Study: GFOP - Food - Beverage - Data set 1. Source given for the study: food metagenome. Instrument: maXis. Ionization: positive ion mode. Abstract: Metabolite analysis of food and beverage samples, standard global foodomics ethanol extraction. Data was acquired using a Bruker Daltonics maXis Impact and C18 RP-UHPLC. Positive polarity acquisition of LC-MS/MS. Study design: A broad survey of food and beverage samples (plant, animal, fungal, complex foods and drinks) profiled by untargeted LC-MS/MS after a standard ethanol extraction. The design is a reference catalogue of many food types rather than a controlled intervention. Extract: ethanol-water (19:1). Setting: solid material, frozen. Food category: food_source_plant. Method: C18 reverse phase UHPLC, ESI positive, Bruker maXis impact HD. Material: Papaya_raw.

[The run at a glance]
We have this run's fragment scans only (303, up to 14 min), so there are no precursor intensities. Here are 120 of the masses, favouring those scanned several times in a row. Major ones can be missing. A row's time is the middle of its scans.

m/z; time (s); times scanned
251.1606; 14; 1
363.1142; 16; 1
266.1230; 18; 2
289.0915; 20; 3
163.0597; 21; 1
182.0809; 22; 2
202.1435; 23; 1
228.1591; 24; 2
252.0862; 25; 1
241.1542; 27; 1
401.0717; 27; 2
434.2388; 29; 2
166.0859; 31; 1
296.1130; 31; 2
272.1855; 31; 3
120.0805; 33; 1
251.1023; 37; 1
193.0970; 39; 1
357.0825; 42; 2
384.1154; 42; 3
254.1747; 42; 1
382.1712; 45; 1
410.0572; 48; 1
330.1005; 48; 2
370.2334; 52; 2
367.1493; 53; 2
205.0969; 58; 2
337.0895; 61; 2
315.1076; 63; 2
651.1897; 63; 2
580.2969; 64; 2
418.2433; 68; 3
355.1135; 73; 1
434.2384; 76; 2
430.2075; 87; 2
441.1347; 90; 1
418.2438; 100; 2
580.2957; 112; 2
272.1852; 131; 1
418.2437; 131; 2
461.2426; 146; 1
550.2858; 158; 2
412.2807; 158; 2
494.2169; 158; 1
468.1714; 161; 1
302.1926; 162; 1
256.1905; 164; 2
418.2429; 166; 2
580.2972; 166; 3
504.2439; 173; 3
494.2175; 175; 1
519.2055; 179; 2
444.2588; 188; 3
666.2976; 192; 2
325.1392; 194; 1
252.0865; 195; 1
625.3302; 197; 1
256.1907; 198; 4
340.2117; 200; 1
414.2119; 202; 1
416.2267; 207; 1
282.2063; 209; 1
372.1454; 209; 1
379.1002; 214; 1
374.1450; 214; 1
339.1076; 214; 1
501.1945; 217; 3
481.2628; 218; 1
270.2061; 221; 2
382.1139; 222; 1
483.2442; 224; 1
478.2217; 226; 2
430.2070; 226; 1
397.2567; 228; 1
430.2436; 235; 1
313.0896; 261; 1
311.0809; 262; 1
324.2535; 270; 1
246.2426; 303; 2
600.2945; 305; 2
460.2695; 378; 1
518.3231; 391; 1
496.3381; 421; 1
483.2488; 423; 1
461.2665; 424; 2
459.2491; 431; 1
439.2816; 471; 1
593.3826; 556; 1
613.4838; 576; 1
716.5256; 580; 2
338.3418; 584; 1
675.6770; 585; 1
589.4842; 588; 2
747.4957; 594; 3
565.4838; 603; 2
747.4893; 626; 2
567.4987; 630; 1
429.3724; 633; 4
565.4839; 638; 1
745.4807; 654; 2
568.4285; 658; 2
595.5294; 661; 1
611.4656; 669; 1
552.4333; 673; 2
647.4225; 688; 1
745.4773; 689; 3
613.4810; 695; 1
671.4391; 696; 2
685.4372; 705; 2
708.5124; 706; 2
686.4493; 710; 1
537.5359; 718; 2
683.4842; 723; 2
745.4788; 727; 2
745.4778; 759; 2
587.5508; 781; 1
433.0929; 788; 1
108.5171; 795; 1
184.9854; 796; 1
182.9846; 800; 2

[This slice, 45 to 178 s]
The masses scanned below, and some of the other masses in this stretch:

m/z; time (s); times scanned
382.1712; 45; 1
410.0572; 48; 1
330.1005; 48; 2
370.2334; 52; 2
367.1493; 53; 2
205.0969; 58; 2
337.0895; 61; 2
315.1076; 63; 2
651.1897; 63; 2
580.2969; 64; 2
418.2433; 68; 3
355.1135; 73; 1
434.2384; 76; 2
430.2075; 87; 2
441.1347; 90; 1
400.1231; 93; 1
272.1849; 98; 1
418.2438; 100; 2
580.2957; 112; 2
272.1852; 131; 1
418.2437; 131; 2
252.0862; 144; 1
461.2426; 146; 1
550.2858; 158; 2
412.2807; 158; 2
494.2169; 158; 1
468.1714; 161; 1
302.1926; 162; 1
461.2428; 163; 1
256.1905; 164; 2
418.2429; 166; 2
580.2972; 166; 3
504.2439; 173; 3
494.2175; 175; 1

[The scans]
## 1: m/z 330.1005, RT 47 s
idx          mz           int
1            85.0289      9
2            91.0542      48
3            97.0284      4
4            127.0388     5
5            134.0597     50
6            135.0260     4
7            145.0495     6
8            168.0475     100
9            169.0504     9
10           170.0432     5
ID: [M+H]+ of C14H19NO6S; best candidate, uncertain: Desulfobenzylglucosinolate, OCC1OC(SC(Cc2ccccc2)=NO)C(O)C(O)C1O. Likely class: Organooxygen compounds.
Peaks:
85.0289 = C4H5O2+
91.0542 = C7H7+
97.0284 = C5H5O2+
127.0388 = C6H7O3+
134.0597 = C8H8NO+
135.0260 = C8H7S+
145.0495 = C6H9O4+
168.0475 = C8H10NOS+
Candidates for C14H19NO6S [M+H]+, with the chance of each:
Desulfobenzylglucosinolate, OCC1OC(SC(Cc2ccccc2)=NO)C(O)C(O)C1O: 0.54
something else: 0.46

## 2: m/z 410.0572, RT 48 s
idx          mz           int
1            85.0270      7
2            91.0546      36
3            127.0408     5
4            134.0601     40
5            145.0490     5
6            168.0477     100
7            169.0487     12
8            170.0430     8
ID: [M+H]+, C14H19NO9S2, c1cccc(CC(=NOS(=O)(=O)O)SC2OC(CO)C(O)C(O)C2O)c1, Benzyl glucosinolate [level 2]. (Organooxygen compounds).
Peaks:
91.0546 = C7H7+ benzyl/tropylium
134.0601 = C8H8NO+
145.0490 = C6H9O4+
168.0477 = C8H10NOS+

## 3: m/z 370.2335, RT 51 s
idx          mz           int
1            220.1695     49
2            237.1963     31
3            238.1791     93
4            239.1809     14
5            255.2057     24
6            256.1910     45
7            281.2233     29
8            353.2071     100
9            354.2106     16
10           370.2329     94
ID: C18H32N3O5+; most likely C18H31N3O5 as [M+H]+. No structure assigned.
Peaks:
220.1695 = C14H22NO+
237.1963 = C14H25N2O+
238.1791 = C14H24NO2+
255.2057 = C14H27N2O2+
256.1910 = C14H26NO3+
281.2233 = C16H29N2O2+ (C2H3NO3 lost)
353.2071 = C18H29N2O5+ (NH3 lost)
370.2329 = C18H32N3O5+ precursor

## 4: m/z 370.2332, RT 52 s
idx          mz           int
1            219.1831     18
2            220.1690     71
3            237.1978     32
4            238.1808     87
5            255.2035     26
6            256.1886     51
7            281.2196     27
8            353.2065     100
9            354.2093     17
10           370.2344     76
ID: C18H32N3O5+; most likely C18H31N3O5 as [M+H]+. No structure assigned.
Peaks:
220.1690 = C14H22NO+
238.1808 = C14H24NO2+
256.1886 = C14H26NO3+
353.2065 = C18H29N2O5+ (NH3 lost)
370.2344 = C18H32N3O5+ precursor

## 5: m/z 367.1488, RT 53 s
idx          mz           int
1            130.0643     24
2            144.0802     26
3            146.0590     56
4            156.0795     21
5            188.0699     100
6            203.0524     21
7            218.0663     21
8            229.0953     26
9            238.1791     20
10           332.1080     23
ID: [M+H]+ of C17H22N2O7; best candidate, uncertain: 1-beta-D-Glucopyranosyl-L-tryptophan, NC(Cc1cn(C2OC(CO)C(O)C(O)C2O)c2ccccc12)C(=O)O. Likely class: Nucleoside and nucleotide analogues.
Peaks:
130.0643 = C9H8N+
144.0802 = C10H10N+
146.0590 = C9H8NO+
156.0795 = C11H10N+
188.0699 = C11H10NO2+
218.0663 = C8H12NO6+
229.0953 = C13H13N2O2+
Candidates for C17H22N2O7 [M+H]+, with the chance of each:
1-beta-D-Glucopyranosyl-L-tryptophan, NC(Cc1cn(C2OC(CO)C(O)C(O)C2O)c2ccccc12)C(=O)O: 0.68
Tryptophan 2-C-mannoside, NC(Cc1c(C2OC(CO)C(O)C(O)C2O)[nH]c2ccccc12)C(=O)O: 0.09
something else: 0.23

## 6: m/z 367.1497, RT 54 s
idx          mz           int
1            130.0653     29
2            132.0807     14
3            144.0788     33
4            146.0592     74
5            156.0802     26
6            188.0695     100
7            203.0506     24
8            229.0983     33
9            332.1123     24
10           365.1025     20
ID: [M+H]+ of C17H22N2O7. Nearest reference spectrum 1-beta-D-Glucopyranosyl-L-tryptophan, NC(Cc1cn(C2OC(CO)C(O)C(O)C2O)c2ccccc12)C(=O)O; the fit is partial, so an isomer is as likely. (Nucleosides, nucleotides, and analogues / Nucleoside and nucleotide analogues).
Peaks:
130.0653 = C9H8N+
132.0807 = C9H10N+
146.0592 = C9H8NO+
156.0802 = C11H10N+
188.0695 = C11H10NO2+
332.1123 = C17H18NO6+ (H2O + NH3 lost)

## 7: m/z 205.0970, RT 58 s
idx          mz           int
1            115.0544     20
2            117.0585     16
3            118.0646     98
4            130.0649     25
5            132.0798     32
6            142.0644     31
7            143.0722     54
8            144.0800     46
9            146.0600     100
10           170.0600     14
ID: C11H12N2O2, seen as [M+H]+. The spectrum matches Tryptophan, NC(Cc1c[nH]c2ccccc12)C(=O)O (MSI level 2). (Organoheterocyclic compounds > Indoles and derivatives).
Peaks:
115.0544 = C9H7+ (C2H6N2O2 lost)
118.0646 = C8H8N+ from *c1c[nH]c2ccccc12
130.0649 = C9H8N+ indolylmethyl (quinolinium)
132.0798 = C9H10N+ from *Cc1c[nH]c2ccccc12
142.0644 = C10H8N+ (CH5NO2 lost)
143.0722 = C10H9N+•
144.0800 = C10H10N+ (CH3NO2 lost)
146.0600 = C9H8NO+ (C2H5NO lost)
170.0600 = C11H8NO+ (H2O + NH3 lost)

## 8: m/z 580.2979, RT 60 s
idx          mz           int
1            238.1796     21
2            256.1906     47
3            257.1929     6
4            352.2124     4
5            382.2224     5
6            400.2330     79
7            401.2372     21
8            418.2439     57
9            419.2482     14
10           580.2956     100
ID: Ion formula probably C26H46NO13+.
Peaks:
238.1796 = C14H24NO2+
256.1906 = C14H26NO3+
352.2124 = C19H30NO5+
382.2224 = C20H32NO6+
400.2330 = C20H34NO7+
418.2439 = C20H36NO8+
580.2956 = C26H46NO13+ precursor

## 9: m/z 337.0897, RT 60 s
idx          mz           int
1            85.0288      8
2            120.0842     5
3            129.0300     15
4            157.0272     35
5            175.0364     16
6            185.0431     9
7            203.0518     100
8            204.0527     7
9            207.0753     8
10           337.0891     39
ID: C14H18NaO8+; most likely C14H18O8 as [M+Na]+. No structure assigned. Likely class: Organooxygen compounds.
Peaks:
85.0288 = C4H5O2+
129.0300 = C7H6NaO+
175.0364 = C8H8NaO3+
185.0431 = C8H9O5+
203.0518 = C6H12NaO6+
337.0891 = C14H18NaO8+ precursor
Candidates for C14H18O8 [M+Na]+, with the chance of each:
Mandelic acid O-Glucopyranoside, O=C(O)C(OC1OC(CO)C(O)C(O)C1O)c1ccccc1: 0.46
something else: 0.54

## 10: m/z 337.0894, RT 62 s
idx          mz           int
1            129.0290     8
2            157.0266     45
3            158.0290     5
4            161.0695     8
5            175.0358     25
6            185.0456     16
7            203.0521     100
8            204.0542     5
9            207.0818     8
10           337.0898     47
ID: C14H18NaO8+; most likely C14H18O8 as [M+Na]+. No structure assigned. Likely class: Organooxygen compounds. Another ion of the same compound would help confirm this.
Peaks:
157.0266 = C8H6NaO2+
175.0358 = C8H8NaO3+
203.0521 = C6H12NaO6+
337.0898 = C14H18NaO8+ precursor

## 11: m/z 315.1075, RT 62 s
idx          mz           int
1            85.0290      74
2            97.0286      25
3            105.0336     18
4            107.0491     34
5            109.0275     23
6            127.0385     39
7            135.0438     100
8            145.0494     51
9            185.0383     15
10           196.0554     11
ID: Elutes with scan 9, and together they fit one molecule, C14H18O8, as [M+Na]+ there and [M+H]+ here. [M+H]+ of C14H18O8; a weak lead is Mandelic acid O-Glucopyranoside, O=C(O)C(OC1OC(CO)C(O)C(O)C1O)c1ccccc1 or something close to it. Likely class: Organooxygen compounds.
Peaks:
85.0290 = C4H5O2+
97.0286 = C5H5O2+
105.0336 = C7H5O+
107.0491 = C7H7O+
109.0275 = C6H5O2+
127.0385 = C6H7O3+
135.0438 = C8H7O2+
145.0494 = C6H9O4+

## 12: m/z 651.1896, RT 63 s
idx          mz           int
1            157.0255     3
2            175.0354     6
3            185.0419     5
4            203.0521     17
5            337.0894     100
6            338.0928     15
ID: Comes out with scan 11, and together they fit one molecule, C14H18O8, as [M+H]+ there and [2M+Na]+ here. The ion is then C28H36NaO16+.
Peaks:
175.0354 = C8H8NaO3+
185.0419 = C6H10NaO5+
203.0521 = C6H12NaO6+

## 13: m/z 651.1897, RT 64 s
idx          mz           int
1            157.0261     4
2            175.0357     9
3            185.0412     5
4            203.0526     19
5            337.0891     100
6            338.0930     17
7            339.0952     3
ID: Elutes with scan 11, and together they fit one molecule, C14H18O8, as [M+H]+ there and [2M+Na]+ here. So this ion is probably C28H36NaO16+.
Peaks:
175.0357 = C8H8NaO3+
185.0412 = C6H10NaO5+
203.0526 = C6H12NaO6+

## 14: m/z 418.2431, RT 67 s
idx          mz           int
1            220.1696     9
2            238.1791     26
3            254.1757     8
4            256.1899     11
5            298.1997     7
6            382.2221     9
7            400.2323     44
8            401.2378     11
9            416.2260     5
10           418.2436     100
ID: Ion formula probably C20H36NO8+.
Peaks:
220.1696 = C14H22NO+
238.1791 = C14H24NO2+
254.1757 = C14H24NO3+
256.1899 = C14H26NO3+
298.1997 = C16H28NO4+
382.2221 = C20H32NO6+ (2 H2O lost)
400.2323 = C20H34NO7+ (H2O lost)
418.2436 = C20H36NO8+ precursor

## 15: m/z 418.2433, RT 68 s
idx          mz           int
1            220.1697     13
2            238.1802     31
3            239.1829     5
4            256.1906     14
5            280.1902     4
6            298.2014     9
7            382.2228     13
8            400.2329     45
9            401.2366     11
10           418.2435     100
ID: Ion formula probably C20H36NO8+.
Peaks:
220.1697 = C14H22NO+
238.1802 = C14H24NO2+
256.1906 = C14H26NO3+
280.1902 = C16H26NO3+
298.2014 = C16H28NO4+
382.2228 = C20H32NO6+ (2 H2O lost)
400.2329 = C20H34NO7+ (H2O lost)
418.2435 = C20H36NO8+ precursor

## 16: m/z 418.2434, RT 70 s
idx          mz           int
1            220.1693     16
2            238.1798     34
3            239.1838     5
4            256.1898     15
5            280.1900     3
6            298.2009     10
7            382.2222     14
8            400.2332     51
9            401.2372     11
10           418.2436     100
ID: Ion formula probably C20H36NO8+.
Peaks:
220.1693 = C14H22NO+
238.1798 = C14H24NO2+
256.1898 = C14H26NO3+
280.1900 = C16H26NO3+
298.2009 = C16H28NO4+
382.2222 = C20H32NO6+ (2 H2O lost)
400.2332 = C20H34NO7+ (H2O lost)
418.2436 = C20H36NO8+ precursor

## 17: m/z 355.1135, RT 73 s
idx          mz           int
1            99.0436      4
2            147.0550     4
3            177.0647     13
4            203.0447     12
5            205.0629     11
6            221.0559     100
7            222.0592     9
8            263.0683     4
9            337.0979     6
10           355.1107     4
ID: C15H19N2O8+; most likely C15H18N2O8 as [M+H]+. No structure assigned. Likely class: Diazanaphthalenes.
Peaks:
99.0436 = C5H7O2+
147.0550 = C8H7N2O+
177.0647 = C9H9N2O2+
203.0447 = C10H7N2O3+
221.0559 = C10H9N2O4+
355.1107 = C15H19N2O8+ precursor

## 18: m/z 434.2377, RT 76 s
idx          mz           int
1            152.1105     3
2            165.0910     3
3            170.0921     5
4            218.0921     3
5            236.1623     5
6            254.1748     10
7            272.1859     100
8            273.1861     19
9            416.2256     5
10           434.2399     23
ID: C20H36NO9+; most likely C20H35NO9 as [M+H]+. No structure assigned.
Peaks:
254.1748 = C14H24NO3+
272.1859 = C14H26NO4+
273.1861 = C18H25O2+
416.2256 = C20H34NO8+ (H2O lost)
434.2399 = C20H36NO9+ precursor

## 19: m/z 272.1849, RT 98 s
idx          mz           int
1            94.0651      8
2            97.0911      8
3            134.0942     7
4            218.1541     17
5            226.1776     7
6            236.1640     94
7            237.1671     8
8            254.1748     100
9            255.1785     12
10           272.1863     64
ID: C14H26NO4+; most likely C14H25NO4 as [M+H]+. No structure assigned.
Peaks:
94.0651 = C6H8N+
218.1541 = C14H20NO+ (3 H2O lost)
236.1640 = C14H22NO2+ (2 H2O lost)
254.1748 = C14H24NO3+ (H2O lost)
272.1863 = C14H26NO4+ precursor

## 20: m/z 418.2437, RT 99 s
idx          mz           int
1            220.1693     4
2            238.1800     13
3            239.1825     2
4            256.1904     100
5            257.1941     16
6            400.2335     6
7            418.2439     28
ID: C20H36NO8+; most likely C20H35NO8 as [M+H]+. No structure assigned.
Peaks:
220.1693 = C14H22NO+
238.1800 = C14H24NO2+
256.1904 = C14H26NO3+
400.2335 = C20H34NO7+ (H2O lost)
418.2439 = C20H36NO8+ precursor

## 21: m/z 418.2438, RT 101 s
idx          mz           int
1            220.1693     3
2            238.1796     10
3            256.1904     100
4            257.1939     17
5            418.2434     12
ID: C20H36NO8+; most likely C20H35NO8 as [M+H]+. No structure assigned.
Peaks:
238.1796 = C14H24NO2+
256.1904 = C14H26NO3+
418.2434 = C20H36NO8+ precursor

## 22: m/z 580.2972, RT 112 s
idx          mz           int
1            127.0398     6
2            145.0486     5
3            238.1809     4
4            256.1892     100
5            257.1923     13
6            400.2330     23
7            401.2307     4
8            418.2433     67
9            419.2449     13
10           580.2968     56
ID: Mass differences fit C6H10O5 to 418.2433, C6H12O6 to 400.2330, C12H20O10 to 256.1892.

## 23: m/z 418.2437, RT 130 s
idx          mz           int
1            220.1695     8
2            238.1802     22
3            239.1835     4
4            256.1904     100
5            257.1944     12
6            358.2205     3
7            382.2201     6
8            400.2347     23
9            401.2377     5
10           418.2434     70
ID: C20H36NO8+; most likely C20H35NO8 as [M+H]+. No structure assigned.
Peaks:
220.1695 = C14H22NO+
238.1802 = C14H24NO2+
256.1904 = C14H26NO3+
382.2201 = C20H32NO6+ (2 H2O lost)
400.2347 = C20H34NO7+ (H2O lost)
418.2434 = C20H36NO8+ precursor

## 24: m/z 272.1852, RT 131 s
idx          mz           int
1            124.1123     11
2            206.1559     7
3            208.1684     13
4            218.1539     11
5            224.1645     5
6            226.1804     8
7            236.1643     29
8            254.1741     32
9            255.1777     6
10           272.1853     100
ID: C14H26NO4+; most likely C14H25NO4 as [M+H]+. No structure assigned.
Peaks:
124.1123 = C8H14N+
208.1684 = C13H22NO+ (CH2O2 + H2O lost)
218.1539 = C14H20NO+ (3 H2O lost)
224.1645 = C13H22NO2+ (CH4O2 lost)
226.1804 = C13H24NO2+ (CH2O2 lost)
236.1643 = C14H22NO2+ (2 H2O lost)
254.1741 = C14H24NO3+ (H2O lost)
272.1853 = C14H26NO4+ precursor

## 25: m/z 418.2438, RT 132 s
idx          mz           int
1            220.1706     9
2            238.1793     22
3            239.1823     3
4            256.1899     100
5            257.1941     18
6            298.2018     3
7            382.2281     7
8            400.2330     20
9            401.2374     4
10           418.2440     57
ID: C20H36NO8+; most likely C20H35NO8 as [M+H]+. No structure assigned.
Peaks:
238.1793 = C14H24NO2+
256.1899 = C14H26NO3+
400.2330 = C20H34NO7+ (H2O lost)
418.2440 = C20H36NO8+ precursor

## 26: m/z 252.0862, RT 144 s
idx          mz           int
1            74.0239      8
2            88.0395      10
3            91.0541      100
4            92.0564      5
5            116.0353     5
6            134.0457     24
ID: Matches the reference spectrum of Phenylacetylaspartic acid. Formula C12H13NO5, ion [M+H]+, structure c1ccccc1CC(=O)NC(CC(=O)O)C(=O)O. Class: Organic acids and derivatives / Carboxylic acids and derivatives.
Peaks:
74.0239 = C2H4NO2+
88.0395 = C3H6NO2+
91.0541 = C7H7+ benzyl/tropylium

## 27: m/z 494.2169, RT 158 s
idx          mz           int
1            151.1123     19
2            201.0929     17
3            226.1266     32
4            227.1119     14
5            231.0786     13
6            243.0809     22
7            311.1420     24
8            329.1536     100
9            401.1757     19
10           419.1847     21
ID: Mass differences fit C2H5NO2 to 419.1847. Fragments with one fitting formula: 151.1123 C10H15O+.

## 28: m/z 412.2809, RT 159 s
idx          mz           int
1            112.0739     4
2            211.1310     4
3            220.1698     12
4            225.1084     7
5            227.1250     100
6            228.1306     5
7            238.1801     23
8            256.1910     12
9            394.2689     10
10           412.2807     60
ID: Ranked ion formulas (unconfirmed): C21H38N3O5+, score 0.82. Top candidate: [M+H]+ of C21H37N3O5. If C21H38N3O5+: fragment formulas: 394.2689 C21H36N3O4+, 256.1910 C14H26NO3+, 238.1801 C14H24NO2+, 220.1698 C14H22NO+. Mass differences fit H2O to 394.2689.

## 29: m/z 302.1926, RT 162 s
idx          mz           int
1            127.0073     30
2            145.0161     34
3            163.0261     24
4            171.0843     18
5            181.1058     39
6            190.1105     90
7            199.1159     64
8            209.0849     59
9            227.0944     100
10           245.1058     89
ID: Unassigned.

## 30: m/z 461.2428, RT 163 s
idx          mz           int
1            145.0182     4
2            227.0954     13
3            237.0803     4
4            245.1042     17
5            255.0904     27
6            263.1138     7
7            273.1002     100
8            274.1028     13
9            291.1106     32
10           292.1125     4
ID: Ranked ion formulas (unconfirmed): C20H37N4O6S+, score 0.11.

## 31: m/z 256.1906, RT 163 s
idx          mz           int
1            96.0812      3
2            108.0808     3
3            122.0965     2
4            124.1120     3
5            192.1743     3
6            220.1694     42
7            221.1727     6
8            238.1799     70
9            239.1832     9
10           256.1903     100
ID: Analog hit: delta-Undecalactone | CCCCCCC1CCCC(=O)O1 | [M+H]+ | delta +71.0371 | +C3H5NO. So [M+H]+ of C14H25NO3. The link is tentative.
Peaks:
220.1694 = C14H22NO+ (2 H2O lost)
238.1799 = C14H24NO2+ (H2O lost)
256.1903 = C14H26NO3+ precursor

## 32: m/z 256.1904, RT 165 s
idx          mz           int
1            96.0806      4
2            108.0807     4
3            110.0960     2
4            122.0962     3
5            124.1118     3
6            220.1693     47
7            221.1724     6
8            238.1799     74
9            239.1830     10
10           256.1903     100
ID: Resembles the [M+H]+ spectrum of delta-Undecalactone (CCCCCCC1CCCC(=O)O1, m/z 185.1536); the precursor differs by +C3H5NO. That gives C14H25NO3 ([M+H]+). The formula is firmer than the structure.
Peaks:
220.1693 = C14H22NO+ (2 H2O lost)
238.1799 = C14H24NO2+ (H2O lost)
256.1903 = C14H26NO3+ precursor

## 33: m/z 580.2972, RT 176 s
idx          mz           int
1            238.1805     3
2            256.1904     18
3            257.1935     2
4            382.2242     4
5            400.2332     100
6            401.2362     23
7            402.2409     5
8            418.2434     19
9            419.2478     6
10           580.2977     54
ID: Ion formula probably C26H46NO13+.
Peaks:
256.1904 = C14H26NO3+
400.2332 = C20H34NO7+
418.2434 = C20H36NO8+
580.2977 = C26H46NO13+ precursor

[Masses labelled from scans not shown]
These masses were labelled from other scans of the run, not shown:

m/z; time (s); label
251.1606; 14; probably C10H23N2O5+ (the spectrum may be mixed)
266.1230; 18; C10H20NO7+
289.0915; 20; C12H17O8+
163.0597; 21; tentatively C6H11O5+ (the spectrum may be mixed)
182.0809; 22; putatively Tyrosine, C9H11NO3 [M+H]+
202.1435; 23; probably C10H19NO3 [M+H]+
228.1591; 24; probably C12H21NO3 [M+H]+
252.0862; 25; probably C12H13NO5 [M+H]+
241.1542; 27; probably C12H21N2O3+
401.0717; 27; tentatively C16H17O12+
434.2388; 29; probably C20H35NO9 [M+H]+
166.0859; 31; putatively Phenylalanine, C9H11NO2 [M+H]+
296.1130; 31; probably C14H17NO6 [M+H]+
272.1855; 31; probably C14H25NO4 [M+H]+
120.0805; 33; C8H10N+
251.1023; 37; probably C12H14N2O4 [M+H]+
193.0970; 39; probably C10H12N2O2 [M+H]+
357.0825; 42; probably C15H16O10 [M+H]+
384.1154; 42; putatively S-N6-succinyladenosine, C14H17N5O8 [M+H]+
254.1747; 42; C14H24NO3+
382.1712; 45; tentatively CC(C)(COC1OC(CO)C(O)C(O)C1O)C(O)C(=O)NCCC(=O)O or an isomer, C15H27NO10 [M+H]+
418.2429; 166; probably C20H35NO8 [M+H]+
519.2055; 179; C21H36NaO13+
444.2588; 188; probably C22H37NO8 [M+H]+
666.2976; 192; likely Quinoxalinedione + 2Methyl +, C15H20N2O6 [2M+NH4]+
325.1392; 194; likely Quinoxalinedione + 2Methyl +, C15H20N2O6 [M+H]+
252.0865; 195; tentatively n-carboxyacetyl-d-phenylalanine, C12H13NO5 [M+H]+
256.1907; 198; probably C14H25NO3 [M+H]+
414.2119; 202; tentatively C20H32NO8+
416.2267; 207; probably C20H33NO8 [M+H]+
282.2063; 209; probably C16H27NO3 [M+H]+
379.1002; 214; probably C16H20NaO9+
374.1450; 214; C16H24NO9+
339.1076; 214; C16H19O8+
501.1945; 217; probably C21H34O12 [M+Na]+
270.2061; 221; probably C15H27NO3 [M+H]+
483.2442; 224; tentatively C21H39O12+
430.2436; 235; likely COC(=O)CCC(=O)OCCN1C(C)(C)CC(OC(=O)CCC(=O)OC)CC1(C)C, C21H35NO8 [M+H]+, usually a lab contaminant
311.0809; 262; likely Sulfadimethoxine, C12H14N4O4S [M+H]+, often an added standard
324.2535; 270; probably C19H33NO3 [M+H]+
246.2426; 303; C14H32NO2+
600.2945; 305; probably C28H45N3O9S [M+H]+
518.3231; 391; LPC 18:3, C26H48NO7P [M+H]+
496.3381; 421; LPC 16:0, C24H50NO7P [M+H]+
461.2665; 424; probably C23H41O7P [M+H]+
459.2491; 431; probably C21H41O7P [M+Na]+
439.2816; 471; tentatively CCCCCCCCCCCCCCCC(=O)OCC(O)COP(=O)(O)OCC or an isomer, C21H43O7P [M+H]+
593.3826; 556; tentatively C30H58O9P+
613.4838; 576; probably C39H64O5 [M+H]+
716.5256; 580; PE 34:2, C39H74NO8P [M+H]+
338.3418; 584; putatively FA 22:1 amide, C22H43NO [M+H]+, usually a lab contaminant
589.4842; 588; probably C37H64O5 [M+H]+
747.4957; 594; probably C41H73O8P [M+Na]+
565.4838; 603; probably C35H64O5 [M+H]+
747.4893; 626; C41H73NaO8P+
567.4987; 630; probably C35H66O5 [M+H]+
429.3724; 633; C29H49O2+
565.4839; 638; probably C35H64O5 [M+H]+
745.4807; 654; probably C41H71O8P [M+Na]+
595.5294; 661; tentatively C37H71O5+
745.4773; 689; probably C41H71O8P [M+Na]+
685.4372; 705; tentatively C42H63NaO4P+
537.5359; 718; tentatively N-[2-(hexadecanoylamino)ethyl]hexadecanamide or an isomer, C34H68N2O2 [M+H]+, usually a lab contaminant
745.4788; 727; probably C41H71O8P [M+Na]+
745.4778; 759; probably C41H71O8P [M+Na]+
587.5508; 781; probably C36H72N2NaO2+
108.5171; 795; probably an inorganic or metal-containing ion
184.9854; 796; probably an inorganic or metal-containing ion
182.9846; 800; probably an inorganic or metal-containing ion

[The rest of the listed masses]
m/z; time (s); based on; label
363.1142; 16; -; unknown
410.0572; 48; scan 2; putatively Benzyl glucosinolate, C14H19NO9S2 [M+H]+
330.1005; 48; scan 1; tentatively Desulfobenzylglucosinolate, C14H19NO6S [M+H]+
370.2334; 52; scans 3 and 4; probably C18H31N3O5 [M+H]+
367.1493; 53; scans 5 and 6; tentatively 1-beta-D-Glucopyranosyl-L-tryptophan, C17H22N2O7 [M+H]+
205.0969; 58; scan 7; putatively Tryptophan, C11H12N2O2 [M+H]+
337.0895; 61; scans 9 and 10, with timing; probably [M+Na]+ of the molecule that gives 315.1076 (tentatively Mandelic acid O-Glucopyranoside or an isomer)
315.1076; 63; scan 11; tentatively Mandelic acid O-Glucopyranoside or an isomer, C14H18O8 [M+H]+
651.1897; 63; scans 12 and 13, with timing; probably [2M+Na]+ of the molecule that gives 315.1076 (tentatively Mandelic acid O-Glucopyranoside or an isomer)
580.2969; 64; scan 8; tentatively C26H46NO13+
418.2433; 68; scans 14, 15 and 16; tentatively C20H36NO8+
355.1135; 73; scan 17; probably C15H18N2O8 [M+H]+
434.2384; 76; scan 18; probably C20H35NO9 [M+H]+
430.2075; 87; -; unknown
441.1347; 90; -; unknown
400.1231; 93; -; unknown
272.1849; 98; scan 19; probably C14H25NO4 [M+H]+
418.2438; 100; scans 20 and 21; probably C20H35NO8 [M+H]+
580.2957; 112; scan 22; unknown
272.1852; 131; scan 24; probably C14H25NO4 [M+H]+
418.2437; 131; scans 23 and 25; probably C20H35NO8 [M+H]+
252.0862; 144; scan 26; putatively Phenylacetylaspartic acid, C12H13NO5 [M+H]+
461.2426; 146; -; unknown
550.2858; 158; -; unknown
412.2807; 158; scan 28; unknown
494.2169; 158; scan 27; unknown
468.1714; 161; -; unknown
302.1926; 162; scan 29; unknown
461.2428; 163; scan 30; unknown
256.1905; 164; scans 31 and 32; probably C14H25NO3 [M+H]+
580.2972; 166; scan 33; tentatively C26H46NO13+
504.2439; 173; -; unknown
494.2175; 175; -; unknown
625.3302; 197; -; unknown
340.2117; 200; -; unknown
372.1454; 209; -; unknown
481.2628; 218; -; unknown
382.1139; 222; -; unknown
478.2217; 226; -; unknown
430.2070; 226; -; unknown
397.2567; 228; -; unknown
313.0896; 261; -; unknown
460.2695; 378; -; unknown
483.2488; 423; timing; probably [M+Na]+ of the molecule that gives 461.2665 (C23H41O7P)
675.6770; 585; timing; probably [2M+H]+ of the molecule that gives 338.3418 (putatively FA 22:1 amide), usually a lab contaminant
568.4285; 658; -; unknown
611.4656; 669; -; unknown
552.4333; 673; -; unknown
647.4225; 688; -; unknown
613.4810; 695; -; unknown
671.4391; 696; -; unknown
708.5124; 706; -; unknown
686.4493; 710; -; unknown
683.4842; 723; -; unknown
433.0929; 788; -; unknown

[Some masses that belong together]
- At 63 s, 3 masses probably come from one molecule, tentatively Mandelic acid O-Glucopyranoside or an isomer (C14H18O8): 315.1076 [M+H]+, 337.0895 [M+Na]+ and 651.1897 [2M+Na]+.
- At 424 s, 2 masses probably come from one molecule, C23H41O7P: 461.2665 [M+H]+ and 483.2488 [M+Na]+.
- At 584 s, 2 masses probably come from one molecule, putatively FA 22:1 amide (C22H43NO), usually a lab contaminant: 338.3418 [M+H]+ and 675.6770 [2M+H]+.